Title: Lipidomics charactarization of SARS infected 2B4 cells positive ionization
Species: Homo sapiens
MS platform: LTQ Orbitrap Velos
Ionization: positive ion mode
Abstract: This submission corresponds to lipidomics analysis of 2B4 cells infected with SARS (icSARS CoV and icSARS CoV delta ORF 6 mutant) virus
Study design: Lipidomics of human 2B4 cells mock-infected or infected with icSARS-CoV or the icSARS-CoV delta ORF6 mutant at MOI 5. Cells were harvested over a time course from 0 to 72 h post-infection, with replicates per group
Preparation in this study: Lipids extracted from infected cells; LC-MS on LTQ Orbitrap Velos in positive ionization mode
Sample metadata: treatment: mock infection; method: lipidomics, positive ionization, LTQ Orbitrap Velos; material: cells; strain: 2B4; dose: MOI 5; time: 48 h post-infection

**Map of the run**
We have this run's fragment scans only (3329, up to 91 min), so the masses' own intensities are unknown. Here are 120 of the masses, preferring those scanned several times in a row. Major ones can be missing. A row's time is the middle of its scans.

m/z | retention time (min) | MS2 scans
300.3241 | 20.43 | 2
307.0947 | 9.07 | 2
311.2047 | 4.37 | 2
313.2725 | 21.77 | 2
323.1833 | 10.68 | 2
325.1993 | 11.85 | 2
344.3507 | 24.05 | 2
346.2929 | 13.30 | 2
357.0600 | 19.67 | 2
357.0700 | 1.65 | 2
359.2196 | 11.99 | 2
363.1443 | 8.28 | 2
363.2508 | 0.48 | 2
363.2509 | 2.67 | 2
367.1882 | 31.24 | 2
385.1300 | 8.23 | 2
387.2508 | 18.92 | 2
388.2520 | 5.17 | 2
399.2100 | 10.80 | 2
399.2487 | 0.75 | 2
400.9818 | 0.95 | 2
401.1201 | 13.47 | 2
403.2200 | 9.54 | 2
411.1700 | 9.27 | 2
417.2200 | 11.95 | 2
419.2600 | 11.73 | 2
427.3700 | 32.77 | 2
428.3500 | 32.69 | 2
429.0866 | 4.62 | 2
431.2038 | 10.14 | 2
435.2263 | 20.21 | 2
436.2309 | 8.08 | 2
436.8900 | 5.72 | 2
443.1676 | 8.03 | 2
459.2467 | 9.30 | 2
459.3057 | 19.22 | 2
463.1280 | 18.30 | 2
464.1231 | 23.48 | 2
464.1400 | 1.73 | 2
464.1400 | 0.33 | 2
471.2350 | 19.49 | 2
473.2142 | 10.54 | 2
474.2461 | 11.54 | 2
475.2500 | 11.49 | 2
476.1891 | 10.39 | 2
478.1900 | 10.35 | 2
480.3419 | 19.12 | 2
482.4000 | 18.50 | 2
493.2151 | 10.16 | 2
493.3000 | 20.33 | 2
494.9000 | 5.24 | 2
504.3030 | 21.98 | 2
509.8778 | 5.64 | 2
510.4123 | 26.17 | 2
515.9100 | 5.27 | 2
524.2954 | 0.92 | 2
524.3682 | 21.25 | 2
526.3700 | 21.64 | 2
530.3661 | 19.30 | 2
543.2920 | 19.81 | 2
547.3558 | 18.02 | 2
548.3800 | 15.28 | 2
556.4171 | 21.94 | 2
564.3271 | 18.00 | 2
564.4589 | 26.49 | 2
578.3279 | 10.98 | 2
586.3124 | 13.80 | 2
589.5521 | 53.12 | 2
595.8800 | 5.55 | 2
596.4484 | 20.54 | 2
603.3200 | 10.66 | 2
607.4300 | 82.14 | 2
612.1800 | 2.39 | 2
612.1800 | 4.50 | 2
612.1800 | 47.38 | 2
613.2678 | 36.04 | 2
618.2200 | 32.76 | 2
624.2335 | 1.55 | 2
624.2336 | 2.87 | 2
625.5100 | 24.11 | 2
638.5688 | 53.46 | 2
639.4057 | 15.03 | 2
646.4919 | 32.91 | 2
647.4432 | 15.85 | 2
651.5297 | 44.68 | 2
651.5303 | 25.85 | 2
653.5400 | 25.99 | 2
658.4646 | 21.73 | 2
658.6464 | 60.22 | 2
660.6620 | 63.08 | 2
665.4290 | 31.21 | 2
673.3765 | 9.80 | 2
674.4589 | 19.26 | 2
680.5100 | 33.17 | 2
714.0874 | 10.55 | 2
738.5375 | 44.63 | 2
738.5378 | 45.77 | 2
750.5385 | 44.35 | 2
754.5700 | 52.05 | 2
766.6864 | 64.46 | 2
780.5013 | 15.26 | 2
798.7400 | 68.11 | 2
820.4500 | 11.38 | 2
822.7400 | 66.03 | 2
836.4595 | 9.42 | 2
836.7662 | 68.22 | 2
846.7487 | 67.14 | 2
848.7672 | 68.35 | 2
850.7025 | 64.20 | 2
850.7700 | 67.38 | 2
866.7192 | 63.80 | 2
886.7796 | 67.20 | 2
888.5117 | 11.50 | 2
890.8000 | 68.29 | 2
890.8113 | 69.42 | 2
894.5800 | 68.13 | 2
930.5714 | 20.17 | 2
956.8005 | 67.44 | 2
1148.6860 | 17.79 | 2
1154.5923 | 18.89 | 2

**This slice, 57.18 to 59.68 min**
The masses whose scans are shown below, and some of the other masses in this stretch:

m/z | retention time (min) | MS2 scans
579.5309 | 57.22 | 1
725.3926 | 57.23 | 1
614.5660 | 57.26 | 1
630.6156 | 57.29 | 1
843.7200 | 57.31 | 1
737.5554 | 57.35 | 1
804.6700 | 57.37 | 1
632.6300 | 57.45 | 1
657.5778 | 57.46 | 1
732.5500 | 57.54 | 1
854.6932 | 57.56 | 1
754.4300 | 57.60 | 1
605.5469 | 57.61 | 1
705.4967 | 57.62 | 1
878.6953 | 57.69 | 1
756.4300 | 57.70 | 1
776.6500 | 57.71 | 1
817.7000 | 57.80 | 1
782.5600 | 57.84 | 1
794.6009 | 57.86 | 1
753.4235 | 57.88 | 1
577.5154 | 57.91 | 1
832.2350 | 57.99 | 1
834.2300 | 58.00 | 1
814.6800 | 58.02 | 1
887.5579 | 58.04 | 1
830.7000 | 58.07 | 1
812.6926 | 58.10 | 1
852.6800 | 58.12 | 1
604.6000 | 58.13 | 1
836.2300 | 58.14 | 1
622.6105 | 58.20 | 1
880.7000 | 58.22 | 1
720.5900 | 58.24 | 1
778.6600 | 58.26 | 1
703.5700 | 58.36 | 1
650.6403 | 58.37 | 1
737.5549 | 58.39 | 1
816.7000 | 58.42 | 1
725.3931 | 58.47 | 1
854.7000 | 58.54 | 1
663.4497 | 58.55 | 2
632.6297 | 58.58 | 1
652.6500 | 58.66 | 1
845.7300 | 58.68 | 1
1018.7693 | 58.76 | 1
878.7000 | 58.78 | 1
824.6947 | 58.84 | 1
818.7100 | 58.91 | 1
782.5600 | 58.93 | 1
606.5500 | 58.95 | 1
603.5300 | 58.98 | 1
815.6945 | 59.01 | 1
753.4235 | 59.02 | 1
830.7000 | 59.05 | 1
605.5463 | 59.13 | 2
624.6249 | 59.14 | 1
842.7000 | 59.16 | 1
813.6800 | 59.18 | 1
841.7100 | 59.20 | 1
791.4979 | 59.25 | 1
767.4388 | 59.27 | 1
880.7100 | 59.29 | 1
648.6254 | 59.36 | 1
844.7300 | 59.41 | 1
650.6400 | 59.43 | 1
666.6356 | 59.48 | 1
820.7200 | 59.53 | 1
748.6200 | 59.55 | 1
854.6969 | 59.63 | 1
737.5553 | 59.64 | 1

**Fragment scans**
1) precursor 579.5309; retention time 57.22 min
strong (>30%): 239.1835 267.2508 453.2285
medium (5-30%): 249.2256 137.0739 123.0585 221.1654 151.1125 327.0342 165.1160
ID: Ion formula C37H71O4+; adduct and structure open. This scan alone may not settle the call.

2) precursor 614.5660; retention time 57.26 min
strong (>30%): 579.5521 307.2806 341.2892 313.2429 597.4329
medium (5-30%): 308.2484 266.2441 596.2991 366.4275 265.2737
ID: Ion formula probably C37H76NO5+. This scan alone may not settle the call.

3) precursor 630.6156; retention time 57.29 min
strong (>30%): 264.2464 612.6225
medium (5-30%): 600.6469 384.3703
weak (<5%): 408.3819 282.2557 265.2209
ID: Ion formula probably C42H80NO2+. This scan alone may not settle the call.

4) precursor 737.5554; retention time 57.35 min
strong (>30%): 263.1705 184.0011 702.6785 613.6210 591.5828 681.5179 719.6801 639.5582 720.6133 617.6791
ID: Ion formula probably C42H78N2O6P+. This scan alone may not settle the call.

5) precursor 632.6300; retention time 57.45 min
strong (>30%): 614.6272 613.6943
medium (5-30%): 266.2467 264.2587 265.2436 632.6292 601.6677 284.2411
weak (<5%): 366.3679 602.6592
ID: Ion formula probably C42H82NO2+. This scan alone may not settle the call.

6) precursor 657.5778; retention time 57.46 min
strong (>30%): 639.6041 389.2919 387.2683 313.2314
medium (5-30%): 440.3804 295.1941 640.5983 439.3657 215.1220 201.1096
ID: Ion formula C43H77O4+; adduct and structure open. This scan alone may not settle the call. Much of the strong signal is not assigned to this ion.

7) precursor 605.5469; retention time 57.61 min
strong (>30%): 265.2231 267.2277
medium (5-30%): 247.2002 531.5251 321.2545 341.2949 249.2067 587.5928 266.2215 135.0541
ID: Ion formula C39H73O4+; adduct and structure open. This scan alone may not settle the call.

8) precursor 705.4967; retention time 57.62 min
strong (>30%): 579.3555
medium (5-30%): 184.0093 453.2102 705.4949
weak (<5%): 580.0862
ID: Ion formula probably C45H70O4P+. Confidence 0.71.
Fragment ions: 579.3555: C36H52O4P+; 705.4949: C45H70O4P+ precursor

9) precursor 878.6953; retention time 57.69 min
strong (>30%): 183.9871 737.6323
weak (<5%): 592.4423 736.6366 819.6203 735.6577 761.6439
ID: Ion formula probably C52H97NO7P+. This scan alone may not settle the call.

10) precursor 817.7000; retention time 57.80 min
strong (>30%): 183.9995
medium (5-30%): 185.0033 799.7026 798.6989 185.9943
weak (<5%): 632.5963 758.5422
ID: A weak lead: SM 42:1;O2, C47H95N2O6P, [M+H]+. The selected precursor is its M+2 isotope peak. Confidence 0.61.

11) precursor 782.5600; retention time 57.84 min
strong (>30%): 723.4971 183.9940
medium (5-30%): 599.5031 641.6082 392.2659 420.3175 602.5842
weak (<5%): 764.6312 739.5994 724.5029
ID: Ion formula probably C42H82NNaO8P+.

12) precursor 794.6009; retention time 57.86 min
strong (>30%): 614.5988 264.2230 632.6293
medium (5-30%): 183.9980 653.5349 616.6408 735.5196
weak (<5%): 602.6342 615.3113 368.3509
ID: C46H85NO7P+; most likely C46H84NO7P as [M+H]+. No structure assigned. Confidence 0.78. Class: Glycerophospholipids. This scan alone may not settle the call.
Fragment ions: 632.6293: C42H82NO2+

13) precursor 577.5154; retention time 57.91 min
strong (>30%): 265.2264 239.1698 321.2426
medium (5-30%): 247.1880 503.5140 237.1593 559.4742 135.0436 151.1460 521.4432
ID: Ion formula C37H69O4+; adduct and structure open. This scan alone may not settle the call.

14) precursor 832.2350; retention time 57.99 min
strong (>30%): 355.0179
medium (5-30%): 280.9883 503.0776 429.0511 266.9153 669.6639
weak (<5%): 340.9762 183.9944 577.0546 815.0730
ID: Reads as siloxane background ion. This scan alone may not settle the call. Confidence 0.93.

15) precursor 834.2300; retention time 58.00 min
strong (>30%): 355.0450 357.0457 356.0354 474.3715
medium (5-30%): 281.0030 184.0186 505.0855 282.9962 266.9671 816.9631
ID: Reads as siloxane background ion. This scan alone may not settle the call. Confidence 0.89.

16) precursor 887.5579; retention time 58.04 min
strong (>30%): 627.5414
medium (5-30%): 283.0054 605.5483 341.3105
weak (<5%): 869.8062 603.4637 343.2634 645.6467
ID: Ion formula probably C47H84O13P+.

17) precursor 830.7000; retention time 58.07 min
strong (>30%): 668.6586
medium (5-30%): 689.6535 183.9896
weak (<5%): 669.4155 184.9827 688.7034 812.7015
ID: Ion formula probably C48H96NO9+. This scan alone may not settle the call.

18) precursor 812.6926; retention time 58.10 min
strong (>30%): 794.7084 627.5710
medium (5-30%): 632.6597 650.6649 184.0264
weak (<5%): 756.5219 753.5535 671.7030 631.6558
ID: Ion formula probably C48H94NO8+. Much of the strong signal is not assigned to this ion.

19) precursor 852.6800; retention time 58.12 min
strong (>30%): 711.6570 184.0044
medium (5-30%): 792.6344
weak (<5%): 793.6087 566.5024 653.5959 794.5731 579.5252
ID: Ion formula probably C50H95NO7P+. This scan alone may not settle the call.

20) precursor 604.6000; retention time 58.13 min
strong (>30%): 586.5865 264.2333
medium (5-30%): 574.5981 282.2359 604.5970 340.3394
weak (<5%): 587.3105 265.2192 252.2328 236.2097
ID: A weak lead: Cer 40:1;O2, C40H79NO3, [M+H-H2O]+.

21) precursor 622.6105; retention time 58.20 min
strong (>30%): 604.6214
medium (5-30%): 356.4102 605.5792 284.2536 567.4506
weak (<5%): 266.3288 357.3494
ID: Ion formula C40H80NO3+; adduct and structure open. This scan alone may not settle the call.

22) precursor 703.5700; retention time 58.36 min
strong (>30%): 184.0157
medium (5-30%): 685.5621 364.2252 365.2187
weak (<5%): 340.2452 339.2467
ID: Formula C39H79N2O6P ([M+H]+), rings plus double bonds: 2. No structure assigned.
Fragment ions: 184.0157: C7H7NO3P+; 365.2187: C16H34N2O5P+; 685.5621: C39H78N2O5P+ loss of H2O

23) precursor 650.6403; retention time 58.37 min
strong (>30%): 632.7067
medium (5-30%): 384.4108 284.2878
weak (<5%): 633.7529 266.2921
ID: Ion formula probably C42H84NO3+. This scan alone may not settle the call.

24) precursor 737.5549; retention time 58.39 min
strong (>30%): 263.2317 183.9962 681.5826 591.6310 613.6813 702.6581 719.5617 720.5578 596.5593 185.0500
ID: Ion formula probably C42H78N2O6P+. This scan alone may not settle the call.

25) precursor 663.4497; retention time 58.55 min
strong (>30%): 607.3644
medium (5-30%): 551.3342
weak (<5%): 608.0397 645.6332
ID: Ion formula C42H64O4P+; adduct and structure open. This scan alone may not settle the call. Much of the strong signal is not assigned to this ion.

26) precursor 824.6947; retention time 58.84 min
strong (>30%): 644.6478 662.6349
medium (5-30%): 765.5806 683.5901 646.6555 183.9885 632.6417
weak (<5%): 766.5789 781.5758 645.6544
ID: Ion formula probably C49H94NO8+. This scan alone may not settle the call.

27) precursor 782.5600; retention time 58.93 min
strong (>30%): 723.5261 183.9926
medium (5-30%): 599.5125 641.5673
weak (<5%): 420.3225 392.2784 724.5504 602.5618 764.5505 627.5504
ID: A weak lead: PC 34:1, C42H82NO8P, [M+Na]+. This scan alone may not settle the call. Confidence 0.69.
Fragment ions: 392.2784: C23H38NO4+

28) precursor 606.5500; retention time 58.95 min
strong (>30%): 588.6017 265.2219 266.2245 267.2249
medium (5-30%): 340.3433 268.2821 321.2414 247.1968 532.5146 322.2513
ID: Ion formula probably C39H73O4+. The selected precursor is its M+1 isotope peak.

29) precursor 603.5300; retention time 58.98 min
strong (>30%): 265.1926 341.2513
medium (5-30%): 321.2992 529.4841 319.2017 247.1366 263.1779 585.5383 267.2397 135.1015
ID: Ion formula C39H71O4+; adduct and structure open. This scan alone may not settle the call.

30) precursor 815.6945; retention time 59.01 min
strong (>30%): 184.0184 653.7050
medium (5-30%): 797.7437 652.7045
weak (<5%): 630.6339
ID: Ion formula probably C47H96N2O6P+.

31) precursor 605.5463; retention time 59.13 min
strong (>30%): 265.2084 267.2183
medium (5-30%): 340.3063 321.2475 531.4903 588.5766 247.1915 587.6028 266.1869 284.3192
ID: Ion formula probably C39H73O4+.

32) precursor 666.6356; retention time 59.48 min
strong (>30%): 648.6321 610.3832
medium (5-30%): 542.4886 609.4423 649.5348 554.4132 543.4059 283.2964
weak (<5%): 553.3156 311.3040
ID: Ion formula probably C42H84NO4+.

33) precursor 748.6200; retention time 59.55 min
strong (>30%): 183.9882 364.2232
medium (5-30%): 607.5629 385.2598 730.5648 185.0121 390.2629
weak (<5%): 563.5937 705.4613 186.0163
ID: Ion formula probably C42H87NO7P+. This scan alone may not settle the call.

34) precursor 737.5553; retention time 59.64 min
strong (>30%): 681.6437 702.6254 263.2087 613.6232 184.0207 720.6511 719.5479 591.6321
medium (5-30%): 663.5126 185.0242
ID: Ion formula probably C42H78N2O6P+. This scan alone may not settle the call. Much of the strong signal is not assigned to this ion.

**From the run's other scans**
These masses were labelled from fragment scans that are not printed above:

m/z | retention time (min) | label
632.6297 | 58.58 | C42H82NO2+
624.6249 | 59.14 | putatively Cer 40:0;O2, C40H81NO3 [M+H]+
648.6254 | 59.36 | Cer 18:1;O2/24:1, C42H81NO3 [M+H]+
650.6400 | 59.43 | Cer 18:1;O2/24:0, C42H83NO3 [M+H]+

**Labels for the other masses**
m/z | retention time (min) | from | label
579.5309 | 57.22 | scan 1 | probably C37H71O4+
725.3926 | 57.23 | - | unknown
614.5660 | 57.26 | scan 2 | tentatively C37H76NO5+
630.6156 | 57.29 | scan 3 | tentatively C42H80NO2+
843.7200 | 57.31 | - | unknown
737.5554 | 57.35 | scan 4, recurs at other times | tentatively C42H78N2O6P+ (perhaps background, or a peak's tail)
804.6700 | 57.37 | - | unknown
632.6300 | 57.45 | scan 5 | tentatively C42H82NO2+
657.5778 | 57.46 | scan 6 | probably C43H77O4+ (the spectrum may be mixed)
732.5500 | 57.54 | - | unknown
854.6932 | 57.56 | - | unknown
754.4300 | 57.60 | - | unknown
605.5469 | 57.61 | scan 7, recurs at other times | probably C39H73O4+ (perhaps background, or a peak's tail)
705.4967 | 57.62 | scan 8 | tentatively C45H70O4P+
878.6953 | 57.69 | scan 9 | tentatively C52H97NO7P+
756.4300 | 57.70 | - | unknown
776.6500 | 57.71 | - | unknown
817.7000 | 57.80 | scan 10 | perhaps an isotope peak of C47H96N2O6P+
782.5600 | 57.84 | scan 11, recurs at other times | tentatively C42H82NNaO8P+ (perhaps background, or a peak's tail)
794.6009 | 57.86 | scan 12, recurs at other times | probably C46H84NO7P [M+H]+ (perhaps background, or a peak's tail)
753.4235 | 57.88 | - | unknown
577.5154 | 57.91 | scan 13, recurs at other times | probably C37H69O4+ (perhaps background, or a peak's tail)
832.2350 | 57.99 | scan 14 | probably a siloxane background ion
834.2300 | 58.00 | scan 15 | probably a siloxane background ion
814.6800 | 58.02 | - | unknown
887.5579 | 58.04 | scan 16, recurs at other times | tentatively C47H84O13P+ (perhaps background, or a peak's tail)
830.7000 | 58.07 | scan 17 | tentatively C48H96NO9+
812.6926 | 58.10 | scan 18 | tentatively C48H94NO8+ (the spectrum may be mixed)
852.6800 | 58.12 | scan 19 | tentatively C50H95NO7P+
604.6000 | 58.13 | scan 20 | tentatively Cer 40:1;O2, C40H79NO3 [M+H-H2O]+
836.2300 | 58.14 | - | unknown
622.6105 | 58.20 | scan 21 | probably C40H80NO3+
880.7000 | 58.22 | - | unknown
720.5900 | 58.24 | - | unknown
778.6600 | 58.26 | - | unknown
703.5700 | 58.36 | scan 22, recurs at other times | probably C39H79N2O6P [M+H]+ (perhaps background, or a peak's tail)
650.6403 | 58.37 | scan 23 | tentatively C42H84NO3+
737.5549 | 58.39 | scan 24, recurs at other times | tentatively C42H78N2O6P+ (perhaps background, or a peak's tail)
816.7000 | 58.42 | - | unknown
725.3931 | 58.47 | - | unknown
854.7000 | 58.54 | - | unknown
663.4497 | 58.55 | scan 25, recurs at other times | probably C42H64O4P+ (the spectrum may be mixed) (perhaps background, or a peak's tail)
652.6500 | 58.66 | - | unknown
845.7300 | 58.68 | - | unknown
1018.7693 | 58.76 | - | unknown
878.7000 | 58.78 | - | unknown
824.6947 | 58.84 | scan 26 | tentatively C49H94NO8+
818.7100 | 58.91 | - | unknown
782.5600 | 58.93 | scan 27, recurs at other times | tentatively PC 34:1, C42H82NO8P [M+Na]+ (perhaps background, or a peak's tail)
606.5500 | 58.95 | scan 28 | perhaps an isotope peak of C39H73O4+
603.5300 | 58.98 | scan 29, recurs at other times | probably C39H71O4+ (perhaps background, or a peak's tail)
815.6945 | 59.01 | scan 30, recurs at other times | tentatively C47H96N2O6P+ (perhaps background, or a peak's tail)
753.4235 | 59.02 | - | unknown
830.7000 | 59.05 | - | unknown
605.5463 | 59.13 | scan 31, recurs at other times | tentatively C39H73O4+ (perhaps background, or a peak's tail)
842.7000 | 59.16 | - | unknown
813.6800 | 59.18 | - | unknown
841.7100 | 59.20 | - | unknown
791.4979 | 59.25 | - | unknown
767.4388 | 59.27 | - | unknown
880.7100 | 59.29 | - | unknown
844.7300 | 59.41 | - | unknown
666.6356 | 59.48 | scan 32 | tentatively C42H84NO4+
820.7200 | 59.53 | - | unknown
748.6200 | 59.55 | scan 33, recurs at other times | tentatively C42H87NO7P+ (perhaps background, or a peak's tail)
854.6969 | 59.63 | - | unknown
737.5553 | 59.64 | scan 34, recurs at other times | tentatively C42H78N2O6P+ (the spectrum may be mixed) (perhaps background, or a peak's tail)